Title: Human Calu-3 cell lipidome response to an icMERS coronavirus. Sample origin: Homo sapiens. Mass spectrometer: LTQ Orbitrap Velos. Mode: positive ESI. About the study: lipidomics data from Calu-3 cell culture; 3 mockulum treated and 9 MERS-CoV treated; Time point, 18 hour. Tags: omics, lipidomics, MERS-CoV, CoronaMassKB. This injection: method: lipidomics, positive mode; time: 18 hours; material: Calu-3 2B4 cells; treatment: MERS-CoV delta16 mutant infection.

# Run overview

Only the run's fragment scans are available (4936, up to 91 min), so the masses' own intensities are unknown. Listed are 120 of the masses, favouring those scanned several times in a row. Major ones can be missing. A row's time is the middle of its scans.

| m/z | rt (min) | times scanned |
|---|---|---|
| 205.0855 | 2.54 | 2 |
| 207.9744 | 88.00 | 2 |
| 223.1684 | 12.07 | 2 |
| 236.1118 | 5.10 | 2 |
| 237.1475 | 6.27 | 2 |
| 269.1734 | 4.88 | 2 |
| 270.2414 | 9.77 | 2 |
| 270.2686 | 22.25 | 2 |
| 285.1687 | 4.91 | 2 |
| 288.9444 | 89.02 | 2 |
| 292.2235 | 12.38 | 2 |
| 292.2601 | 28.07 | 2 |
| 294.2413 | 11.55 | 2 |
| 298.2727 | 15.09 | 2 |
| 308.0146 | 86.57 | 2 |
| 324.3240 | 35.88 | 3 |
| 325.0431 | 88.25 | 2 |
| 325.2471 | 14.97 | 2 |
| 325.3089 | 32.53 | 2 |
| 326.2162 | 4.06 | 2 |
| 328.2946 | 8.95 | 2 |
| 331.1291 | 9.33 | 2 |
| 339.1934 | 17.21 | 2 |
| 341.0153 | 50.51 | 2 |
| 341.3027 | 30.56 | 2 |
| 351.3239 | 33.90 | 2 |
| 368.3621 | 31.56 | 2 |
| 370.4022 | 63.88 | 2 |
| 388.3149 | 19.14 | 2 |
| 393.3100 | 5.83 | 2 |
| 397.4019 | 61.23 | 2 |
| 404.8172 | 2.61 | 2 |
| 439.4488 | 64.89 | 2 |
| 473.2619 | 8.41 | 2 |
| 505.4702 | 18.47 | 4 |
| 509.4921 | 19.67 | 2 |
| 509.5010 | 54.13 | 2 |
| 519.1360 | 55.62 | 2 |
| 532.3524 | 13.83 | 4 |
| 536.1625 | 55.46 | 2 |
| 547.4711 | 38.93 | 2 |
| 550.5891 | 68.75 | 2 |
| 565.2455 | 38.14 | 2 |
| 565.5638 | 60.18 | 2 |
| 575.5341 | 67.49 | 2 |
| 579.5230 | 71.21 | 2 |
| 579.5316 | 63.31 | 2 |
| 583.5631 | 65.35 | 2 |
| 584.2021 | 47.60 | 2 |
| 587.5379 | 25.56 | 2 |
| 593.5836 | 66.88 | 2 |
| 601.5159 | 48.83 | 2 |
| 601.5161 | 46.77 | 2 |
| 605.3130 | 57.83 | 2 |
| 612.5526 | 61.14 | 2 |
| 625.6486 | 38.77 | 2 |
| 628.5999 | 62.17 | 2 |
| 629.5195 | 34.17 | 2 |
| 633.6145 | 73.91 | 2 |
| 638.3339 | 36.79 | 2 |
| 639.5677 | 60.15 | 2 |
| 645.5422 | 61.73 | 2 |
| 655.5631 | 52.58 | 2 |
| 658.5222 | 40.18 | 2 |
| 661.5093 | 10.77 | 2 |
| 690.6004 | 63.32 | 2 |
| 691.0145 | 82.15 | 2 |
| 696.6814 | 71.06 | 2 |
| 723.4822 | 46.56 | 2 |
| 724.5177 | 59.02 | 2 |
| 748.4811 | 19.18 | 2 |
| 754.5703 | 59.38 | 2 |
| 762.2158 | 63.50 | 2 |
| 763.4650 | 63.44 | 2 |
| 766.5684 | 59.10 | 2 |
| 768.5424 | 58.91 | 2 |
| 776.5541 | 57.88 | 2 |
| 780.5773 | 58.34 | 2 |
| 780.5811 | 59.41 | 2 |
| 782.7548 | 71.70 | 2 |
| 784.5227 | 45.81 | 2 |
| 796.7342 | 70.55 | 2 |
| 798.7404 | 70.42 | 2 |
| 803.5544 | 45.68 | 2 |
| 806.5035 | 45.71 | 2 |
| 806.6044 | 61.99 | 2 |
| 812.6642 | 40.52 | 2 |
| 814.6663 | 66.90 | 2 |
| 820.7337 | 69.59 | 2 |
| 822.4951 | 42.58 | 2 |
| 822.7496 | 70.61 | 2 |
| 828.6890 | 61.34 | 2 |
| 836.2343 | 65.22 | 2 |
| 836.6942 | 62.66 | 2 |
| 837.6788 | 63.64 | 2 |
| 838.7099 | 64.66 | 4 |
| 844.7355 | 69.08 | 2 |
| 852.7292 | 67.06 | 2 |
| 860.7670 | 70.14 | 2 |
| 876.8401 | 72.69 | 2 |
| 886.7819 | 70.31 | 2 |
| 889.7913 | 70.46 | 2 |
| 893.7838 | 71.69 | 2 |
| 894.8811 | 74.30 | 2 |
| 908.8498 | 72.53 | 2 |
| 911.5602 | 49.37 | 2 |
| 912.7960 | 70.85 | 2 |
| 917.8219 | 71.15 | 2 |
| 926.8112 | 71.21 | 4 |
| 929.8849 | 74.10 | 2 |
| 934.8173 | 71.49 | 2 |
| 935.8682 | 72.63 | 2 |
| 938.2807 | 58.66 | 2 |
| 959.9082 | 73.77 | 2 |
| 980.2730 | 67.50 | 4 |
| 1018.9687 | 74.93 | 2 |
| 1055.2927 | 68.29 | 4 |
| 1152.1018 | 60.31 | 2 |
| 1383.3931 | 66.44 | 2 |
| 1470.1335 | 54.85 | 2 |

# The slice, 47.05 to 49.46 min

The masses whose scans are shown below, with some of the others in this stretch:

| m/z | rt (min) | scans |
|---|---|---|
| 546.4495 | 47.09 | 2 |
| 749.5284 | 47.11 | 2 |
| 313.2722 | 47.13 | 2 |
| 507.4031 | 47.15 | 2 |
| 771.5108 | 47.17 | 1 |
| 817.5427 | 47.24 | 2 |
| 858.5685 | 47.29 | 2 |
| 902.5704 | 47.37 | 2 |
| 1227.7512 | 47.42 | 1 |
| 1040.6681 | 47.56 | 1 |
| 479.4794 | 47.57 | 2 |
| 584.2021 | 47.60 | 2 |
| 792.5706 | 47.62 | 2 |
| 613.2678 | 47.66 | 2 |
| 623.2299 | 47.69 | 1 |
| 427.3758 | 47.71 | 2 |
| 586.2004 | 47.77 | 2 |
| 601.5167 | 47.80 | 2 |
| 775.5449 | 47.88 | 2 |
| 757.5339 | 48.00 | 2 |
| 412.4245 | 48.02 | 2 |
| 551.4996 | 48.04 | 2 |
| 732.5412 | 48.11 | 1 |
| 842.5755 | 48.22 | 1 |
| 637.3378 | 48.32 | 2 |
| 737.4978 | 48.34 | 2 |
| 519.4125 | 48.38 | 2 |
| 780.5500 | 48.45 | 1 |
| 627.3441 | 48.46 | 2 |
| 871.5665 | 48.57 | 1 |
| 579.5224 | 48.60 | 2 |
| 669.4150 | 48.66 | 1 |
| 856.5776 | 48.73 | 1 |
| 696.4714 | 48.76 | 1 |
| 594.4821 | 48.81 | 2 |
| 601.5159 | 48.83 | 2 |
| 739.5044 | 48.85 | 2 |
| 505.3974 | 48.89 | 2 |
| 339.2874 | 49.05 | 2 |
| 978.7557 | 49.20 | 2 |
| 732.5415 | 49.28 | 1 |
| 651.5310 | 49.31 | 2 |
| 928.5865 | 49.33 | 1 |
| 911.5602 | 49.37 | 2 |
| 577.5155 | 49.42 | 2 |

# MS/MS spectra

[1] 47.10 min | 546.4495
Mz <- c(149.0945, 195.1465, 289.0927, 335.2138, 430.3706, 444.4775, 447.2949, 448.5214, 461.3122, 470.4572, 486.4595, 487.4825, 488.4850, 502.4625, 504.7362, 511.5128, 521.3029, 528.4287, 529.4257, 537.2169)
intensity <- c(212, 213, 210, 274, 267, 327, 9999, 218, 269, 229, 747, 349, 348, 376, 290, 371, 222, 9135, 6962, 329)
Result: Ion formula probably C34H60NO4+.

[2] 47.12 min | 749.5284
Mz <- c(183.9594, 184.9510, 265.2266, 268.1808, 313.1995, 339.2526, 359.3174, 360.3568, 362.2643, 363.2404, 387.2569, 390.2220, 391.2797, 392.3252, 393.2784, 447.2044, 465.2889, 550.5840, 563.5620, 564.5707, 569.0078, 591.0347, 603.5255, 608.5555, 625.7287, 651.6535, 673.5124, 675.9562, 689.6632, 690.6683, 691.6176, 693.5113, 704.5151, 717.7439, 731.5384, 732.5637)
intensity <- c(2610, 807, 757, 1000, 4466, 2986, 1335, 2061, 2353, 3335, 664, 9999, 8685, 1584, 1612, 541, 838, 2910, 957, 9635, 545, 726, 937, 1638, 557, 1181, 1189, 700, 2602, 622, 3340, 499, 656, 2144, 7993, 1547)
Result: Ion formula probably C40H78O10P+. This scan alone may not settle the call.

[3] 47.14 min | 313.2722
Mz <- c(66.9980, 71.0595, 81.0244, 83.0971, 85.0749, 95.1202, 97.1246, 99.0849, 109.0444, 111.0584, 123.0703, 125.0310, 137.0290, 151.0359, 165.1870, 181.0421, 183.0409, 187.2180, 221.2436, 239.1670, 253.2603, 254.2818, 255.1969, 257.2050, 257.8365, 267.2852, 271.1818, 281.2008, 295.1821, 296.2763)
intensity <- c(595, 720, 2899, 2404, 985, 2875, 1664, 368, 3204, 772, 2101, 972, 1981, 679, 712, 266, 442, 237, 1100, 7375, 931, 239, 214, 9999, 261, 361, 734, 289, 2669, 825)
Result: Ion formula C19H37O3+; adduct and structure open. This scan alone may not settle the call. Much of the strong signal is not assigned to this ion.

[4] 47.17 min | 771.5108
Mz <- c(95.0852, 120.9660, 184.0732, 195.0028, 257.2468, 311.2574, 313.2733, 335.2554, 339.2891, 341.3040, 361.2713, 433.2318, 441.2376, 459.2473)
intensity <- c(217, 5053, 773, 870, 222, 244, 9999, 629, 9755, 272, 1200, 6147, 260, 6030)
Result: Ion formula probably C40H77NaO10P+.
Peak assignments:
- 459.2473 C21H41NaO7P+
- 433.2318 C19H39NaO7P+
- 361.2713 C21H38NaO3+
- 339.2891 C21H39O3+
- 335.2554 C19H36NaO3+
- 313.2733 C19H37O3+
- 195.0028 C3H9NaO6P+

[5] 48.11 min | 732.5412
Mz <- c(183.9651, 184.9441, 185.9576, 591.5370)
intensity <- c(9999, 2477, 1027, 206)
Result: Ion formula probably C40H77NO8P+. The selected precursor is its M+2 isotope peak.

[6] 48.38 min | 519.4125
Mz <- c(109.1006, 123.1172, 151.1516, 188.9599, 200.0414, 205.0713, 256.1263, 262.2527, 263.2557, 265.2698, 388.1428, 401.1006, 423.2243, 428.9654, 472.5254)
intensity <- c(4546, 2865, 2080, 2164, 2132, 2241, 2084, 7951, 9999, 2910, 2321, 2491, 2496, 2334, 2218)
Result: By mass alone: 123.1172 C9H15+, 109.1006 C8H13+. No formula scored well. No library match.

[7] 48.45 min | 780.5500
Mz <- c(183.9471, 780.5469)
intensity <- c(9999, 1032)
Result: Ion formula probably C44H79NO8P+. Much of the strong signal is not assigned to this ion.

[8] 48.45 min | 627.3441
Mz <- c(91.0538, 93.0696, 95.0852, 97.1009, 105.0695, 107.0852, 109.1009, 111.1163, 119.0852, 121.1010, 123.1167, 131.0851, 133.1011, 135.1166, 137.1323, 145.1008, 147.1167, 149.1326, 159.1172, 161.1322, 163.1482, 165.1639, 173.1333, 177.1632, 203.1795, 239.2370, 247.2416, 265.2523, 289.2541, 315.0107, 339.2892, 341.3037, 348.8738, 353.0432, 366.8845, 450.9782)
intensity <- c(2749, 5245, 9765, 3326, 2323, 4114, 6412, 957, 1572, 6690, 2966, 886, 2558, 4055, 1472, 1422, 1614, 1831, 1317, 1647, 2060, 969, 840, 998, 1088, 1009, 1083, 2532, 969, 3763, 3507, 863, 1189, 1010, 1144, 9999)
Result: By mass alone: 165.1639 C12H21+, 163.1482 C12H19+, 161.1322 C12H17+, 159.1172 C12H15+, 149.1326 C11H17+, 147.1167 C11H15+, 145.1008 C11H13+, 137.1323 C10H17+, 135.1166 C10H15+, 133.1011 C10H13+, 131.0851 C10H11+, 123.1167 C9H15+, 121.1010 C9H13+, 119.0852 C9H11+, 111.1163 C8H15+, 109.1009 C8H13+, 107.0852 C8H11+, 105.0695 C8H9+, 97.1009 C7H13+, 95.0852 C7H11+, 93.0696 C7H9+, 91.0538 C7H7+. Commonly read as 91.0538 (benzyl or tropylium), though other structures fit. No formula scored well. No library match.

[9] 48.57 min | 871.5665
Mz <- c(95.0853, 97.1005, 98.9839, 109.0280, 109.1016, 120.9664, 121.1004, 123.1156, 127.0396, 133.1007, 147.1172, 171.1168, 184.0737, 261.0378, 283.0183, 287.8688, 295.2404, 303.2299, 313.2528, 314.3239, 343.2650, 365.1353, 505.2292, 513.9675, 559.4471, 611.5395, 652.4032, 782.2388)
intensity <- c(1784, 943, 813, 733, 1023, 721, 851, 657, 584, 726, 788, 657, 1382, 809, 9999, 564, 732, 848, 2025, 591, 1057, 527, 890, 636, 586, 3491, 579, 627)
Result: Ion formula probably C47H84O12P+.

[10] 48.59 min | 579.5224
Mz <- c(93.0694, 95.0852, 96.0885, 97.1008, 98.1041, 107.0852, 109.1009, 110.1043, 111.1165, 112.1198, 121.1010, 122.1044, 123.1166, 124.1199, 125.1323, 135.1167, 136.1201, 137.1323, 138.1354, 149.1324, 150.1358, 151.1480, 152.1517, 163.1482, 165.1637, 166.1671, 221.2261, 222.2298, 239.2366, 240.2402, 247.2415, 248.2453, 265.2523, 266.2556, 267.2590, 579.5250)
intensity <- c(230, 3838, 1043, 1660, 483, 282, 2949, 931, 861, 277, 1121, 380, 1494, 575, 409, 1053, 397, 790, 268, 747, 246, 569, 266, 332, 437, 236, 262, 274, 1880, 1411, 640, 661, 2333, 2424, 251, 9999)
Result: By mass alone: 165.1637 C12H21+, 163.1482 C12H19+, 151.1480 C11H19+, 149.1324 C11H17+, 137.1323 C10H17+, 135.1167 C10H15+, 125.1323 C9H17+, 123.1166 C9H15+, 121.1010 C9H13+, 111.1165 C8H15+, 109.1009 C8H13+, 107.0852 C8H11+, 97.1008 C7H13+, 95.0852 C7H11+, 93.0694 C7H9+. No formula scored well. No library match.

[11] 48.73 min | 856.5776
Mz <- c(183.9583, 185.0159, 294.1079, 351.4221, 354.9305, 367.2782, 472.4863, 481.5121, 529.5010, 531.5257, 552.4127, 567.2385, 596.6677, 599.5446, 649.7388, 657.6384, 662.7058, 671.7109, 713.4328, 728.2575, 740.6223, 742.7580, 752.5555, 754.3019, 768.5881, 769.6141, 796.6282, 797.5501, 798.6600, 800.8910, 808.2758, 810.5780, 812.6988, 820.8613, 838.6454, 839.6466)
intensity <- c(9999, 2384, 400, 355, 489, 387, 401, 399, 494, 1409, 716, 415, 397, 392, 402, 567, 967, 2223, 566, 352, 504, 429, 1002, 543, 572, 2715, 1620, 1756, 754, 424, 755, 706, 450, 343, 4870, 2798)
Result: Ion formula probably C43H85NO13P+. The selected precursor is its M+2 isotope peak.

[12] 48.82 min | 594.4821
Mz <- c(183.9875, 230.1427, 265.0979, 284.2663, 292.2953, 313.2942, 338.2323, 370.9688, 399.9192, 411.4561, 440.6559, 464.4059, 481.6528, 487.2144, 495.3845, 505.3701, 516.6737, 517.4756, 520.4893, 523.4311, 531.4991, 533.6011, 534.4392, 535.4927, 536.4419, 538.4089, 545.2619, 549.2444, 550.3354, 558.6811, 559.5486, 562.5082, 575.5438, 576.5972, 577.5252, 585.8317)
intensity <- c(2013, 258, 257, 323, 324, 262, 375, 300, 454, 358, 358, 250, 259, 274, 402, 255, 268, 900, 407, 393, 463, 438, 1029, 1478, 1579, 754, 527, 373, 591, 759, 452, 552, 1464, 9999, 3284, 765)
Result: Ion formula C32H69NO6P+; adduct and structure open. This scan alone may not settle the call.

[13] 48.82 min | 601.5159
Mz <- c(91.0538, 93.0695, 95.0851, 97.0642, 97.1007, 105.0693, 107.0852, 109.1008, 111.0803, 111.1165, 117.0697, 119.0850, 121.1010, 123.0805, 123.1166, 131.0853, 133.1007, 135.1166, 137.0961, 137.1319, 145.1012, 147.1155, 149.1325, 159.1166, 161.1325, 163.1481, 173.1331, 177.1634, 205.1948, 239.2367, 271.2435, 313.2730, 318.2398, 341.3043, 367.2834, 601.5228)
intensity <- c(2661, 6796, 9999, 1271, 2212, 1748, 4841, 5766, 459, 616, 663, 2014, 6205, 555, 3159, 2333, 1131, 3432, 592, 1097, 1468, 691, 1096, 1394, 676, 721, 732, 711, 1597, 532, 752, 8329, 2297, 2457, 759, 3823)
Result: Ion formula probably C39H69O4+.
Peak assignments:
- 601.5228 precursor
- 367.2834 C22H39O4+
- 341.3043 C21H41O3+
- 313.2730 C19H37O3+
- 239.2367 C16H31O+
- 205.1948 C15H25+
- 177.1634 C13H21+
- 173.1331 C13H17+
- 163.1481 C12H19+
- 161.1325 C12H17+
- 159.1166 C12H15+
- 149.1325 C11H17+
- 145.1012 C11H13+
- 137.1319 C10H17+
- 137.0961 C9H13O+
- 135.1166 C10H15+
- 133.1007 C10H13+
- 131.0853 C10H11+
- 123.1166 C9H15+
- 123.0805 C8H11O+
- 121.1010 C9H13+
- 119.0850 C9H11+
- 117.0697 C9H9+
- 111.1165 C8H15+
- 111.0803 C7H11O+
- 109.1008 C8H13+
- 107.0852 C8H11+
- 105.0693 C8H9+
- 97.1007 C7H13+
- 97.0642 C6H9O+
- 95.0851 C7H11+
- 93.0695 C7H9+
- 91.0538 C7H7+

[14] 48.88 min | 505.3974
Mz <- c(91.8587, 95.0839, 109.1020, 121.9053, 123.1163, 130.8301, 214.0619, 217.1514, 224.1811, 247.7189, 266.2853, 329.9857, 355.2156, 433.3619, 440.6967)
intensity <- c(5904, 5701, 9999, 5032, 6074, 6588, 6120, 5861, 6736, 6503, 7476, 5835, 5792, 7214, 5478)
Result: Likely siloxane background ion. This scan alone may not settle the call. (p = 0.93)

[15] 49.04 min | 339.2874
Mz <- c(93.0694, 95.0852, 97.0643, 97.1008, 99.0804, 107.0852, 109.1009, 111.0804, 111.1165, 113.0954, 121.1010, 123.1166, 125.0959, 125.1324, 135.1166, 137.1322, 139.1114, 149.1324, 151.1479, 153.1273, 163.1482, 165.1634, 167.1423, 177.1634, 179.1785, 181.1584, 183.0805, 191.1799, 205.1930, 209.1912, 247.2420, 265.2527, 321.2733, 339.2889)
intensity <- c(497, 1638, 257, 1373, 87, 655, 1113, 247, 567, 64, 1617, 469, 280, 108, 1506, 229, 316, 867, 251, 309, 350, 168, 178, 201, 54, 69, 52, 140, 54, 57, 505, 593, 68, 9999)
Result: Likely formula C21H40O4 ([M+H-H2O]+, ion C21H39O3+). (p = 0.84).
Peak assignments:
- 339.2889 precursor
- 265.2527 C18H33O+ (C3H6O2 lost)
- 247.2420 C18H31+ (C3H8O3 lost)
- 191.1799 C14H23+ (C7H16O3 lost)
- 181.1584 C12H21O+ (C9H18O2 lost)
- 177.1634 C13H21+ (C8H18O3 lost)
- 167.1423 C11H19O+ (C10H20O2 lost)
- 165.1634 C12H21+ (C9H18O3 lost)
- 163.1482 C12H19+ (C9H20O3 lost)
- 153.1273 C10H17O+ (C11H22O2 lost)
- 151.1479 C11H19+ (C10H20O3 lost)
- 149.1324 C11H17+ (C10H22O3 lost)
- 139.1114 C9H15O+
- 137.1322 C10H17+
- 135.1166 C10H15+
- 125.1324 C9H17+
- 125.0959 C8H13O+
- 123.1166 C9H15+
- 121.1010 C9H13+
- 111.1165 C8H15+
- 111.0804 C7H11O+
- 109.1009 C8H13+
- 107.0852 C8H11+
- 99.0804 C6H11O+
- 97.1008 C7H13+
- 97.0643 C6H9O+
- 95.0852 C7H11+
- 93.0694 C7H9+

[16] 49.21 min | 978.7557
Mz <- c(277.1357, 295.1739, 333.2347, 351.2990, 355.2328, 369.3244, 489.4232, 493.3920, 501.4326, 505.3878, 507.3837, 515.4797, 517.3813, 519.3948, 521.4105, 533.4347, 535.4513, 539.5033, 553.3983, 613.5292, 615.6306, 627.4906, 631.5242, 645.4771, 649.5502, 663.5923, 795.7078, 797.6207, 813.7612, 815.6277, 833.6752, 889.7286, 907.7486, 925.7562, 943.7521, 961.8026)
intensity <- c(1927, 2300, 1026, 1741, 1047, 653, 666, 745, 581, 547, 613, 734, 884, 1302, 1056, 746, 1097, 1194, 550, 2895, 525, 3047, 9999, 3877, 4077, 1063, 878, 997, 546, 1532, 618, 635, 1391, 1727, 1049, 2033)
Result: Ion formula probably C57H104NO11+. This scan alone may not settle the call.

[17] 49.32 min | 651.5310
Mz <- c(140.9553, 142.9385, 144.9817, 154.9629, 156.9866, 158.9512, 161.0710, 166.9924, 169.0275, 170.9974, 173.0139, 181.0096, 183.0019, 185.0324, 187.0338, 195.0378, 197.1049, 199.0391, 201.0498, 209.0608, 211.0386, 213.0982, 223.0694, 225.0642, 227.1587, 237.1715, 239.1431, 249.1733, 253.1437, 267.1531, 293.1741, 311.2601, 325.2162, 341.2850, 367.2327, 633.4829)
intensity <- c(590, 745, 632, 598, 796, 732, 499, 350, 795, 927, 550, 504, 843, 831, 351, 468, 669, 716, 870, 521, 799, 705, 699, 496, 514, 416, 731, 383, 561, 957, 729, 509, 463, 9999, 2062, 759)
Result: Ion formula probably C43H71O4+. (p = 0.80). Likely class: Glycerolipids.
Peak assignments:
- 341.2850 C24H37O+
- 325.2162 C22H29O2+
- 293.1741 C17H25O4+
- 253.1437 C14H21O4+
- 239.1431 C17H19O+
- 211.0386 C13H7O3+
- 199.0391 C12H7O3+

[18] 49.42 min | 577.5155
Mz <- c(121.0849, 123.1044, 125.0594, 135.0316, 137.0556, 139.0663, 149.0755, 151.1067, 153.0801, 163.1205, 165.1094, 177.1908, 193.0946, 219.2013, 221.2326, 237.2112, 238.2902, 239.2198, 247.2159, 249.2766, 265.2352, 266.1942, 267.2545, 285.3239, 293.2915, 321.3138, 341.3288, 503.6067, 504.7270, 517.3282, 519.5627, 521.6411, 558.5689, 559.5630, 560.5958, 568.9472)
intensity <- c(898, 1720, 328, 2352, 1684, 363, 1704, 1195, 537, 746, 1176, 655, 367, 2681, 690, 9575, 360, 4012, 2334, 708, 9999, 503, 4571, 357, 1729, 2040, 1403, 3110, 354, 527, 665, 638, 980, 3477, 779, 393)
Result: Ion formula C37H69O4+; adduct and structure open. This scan alone may not settle the call.

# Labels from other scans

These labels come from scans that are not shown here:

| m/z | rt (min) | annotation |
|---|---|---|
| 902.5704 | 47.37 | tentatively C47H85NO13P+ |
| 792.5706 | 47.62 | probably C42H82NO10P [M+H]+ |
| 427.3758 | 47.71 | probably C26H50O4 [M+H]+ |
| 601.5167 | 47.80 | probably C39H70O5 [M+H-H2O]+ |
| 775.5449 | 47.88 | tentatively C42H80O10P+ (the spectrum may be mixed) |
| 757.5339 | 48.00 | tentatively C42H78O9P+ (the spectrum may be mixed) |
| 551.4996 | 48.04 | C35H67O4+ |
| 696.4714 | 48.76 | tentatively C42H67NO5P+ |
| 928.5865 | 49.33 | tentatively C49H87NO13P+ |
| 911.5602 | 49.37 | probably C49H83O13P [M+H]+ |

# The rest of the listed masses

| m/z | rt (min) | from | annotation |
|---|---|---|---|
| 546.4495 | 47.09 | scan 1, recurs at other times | tentatively C34H60NO4+ (perhaps background, or a peak's tail) |
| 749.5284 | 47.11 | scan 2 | tentatively C40H78O10P+ |
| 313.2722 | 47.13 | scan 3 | probably C19H37O3+ (the spectrum may be mixed) |
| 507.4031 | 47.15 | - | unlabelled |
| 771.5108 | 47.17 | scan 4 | tentatively C40H77NaO10P+ |
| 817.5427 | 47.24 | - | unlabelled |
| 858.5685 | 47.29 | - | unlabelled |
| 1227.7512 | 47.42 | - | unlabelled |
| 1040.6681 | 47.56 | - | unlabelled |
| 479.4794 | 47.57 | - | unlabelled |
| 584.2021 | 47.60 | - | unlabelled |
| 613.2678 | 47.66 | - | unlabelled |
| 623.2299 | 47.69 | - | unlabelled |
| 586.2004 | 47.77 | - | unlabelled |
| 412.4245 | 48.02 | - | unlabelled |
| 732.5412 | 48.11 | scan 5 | perhaps an isotope peak of C40H77NO8P+ |
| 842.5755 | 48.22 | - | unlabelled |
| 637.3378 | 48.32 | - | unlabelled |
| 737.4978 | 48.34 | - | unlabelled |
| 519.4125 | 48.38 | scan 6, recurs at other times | unlabelled (perhaps background, or a peak's tail) |
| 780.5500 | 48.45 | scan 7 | tentatively C44H79NO8P+ (the spectrum may be mixed) |
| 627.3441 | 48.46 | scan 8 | unlabelled |
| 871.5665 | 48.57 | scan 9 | tentatively C47H84O12P+ |
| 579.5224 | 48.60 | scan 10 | unlabelled |
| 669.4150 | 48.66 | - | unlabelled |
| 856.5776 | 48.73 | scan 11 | perhaps an isotope peak of C43H85NO13P+ |
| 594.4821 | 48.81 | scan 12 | probably C32H69NO6P+ |
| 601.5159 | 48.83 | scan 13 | tentatively C39H69O4+ |
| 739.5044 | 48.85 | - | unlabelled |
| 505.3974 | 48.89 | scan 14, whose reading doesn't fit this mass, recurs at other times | unlabelled (perhaps background, or a peak's tail) |
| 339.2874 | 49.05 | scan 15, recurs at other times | probably C21H40O4 [M+H-H2O]+ (perhaps background, or a peak's tail) |
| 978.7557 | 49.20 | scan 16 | tentatively C57H104NO11+ |
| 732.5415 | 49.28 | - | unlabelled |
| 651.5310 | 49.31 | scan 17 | tentatively C43H71O4+ |
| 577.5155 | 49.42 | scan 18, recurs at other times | probably C37H69O4+ (perhaps background, or a peak's tail) |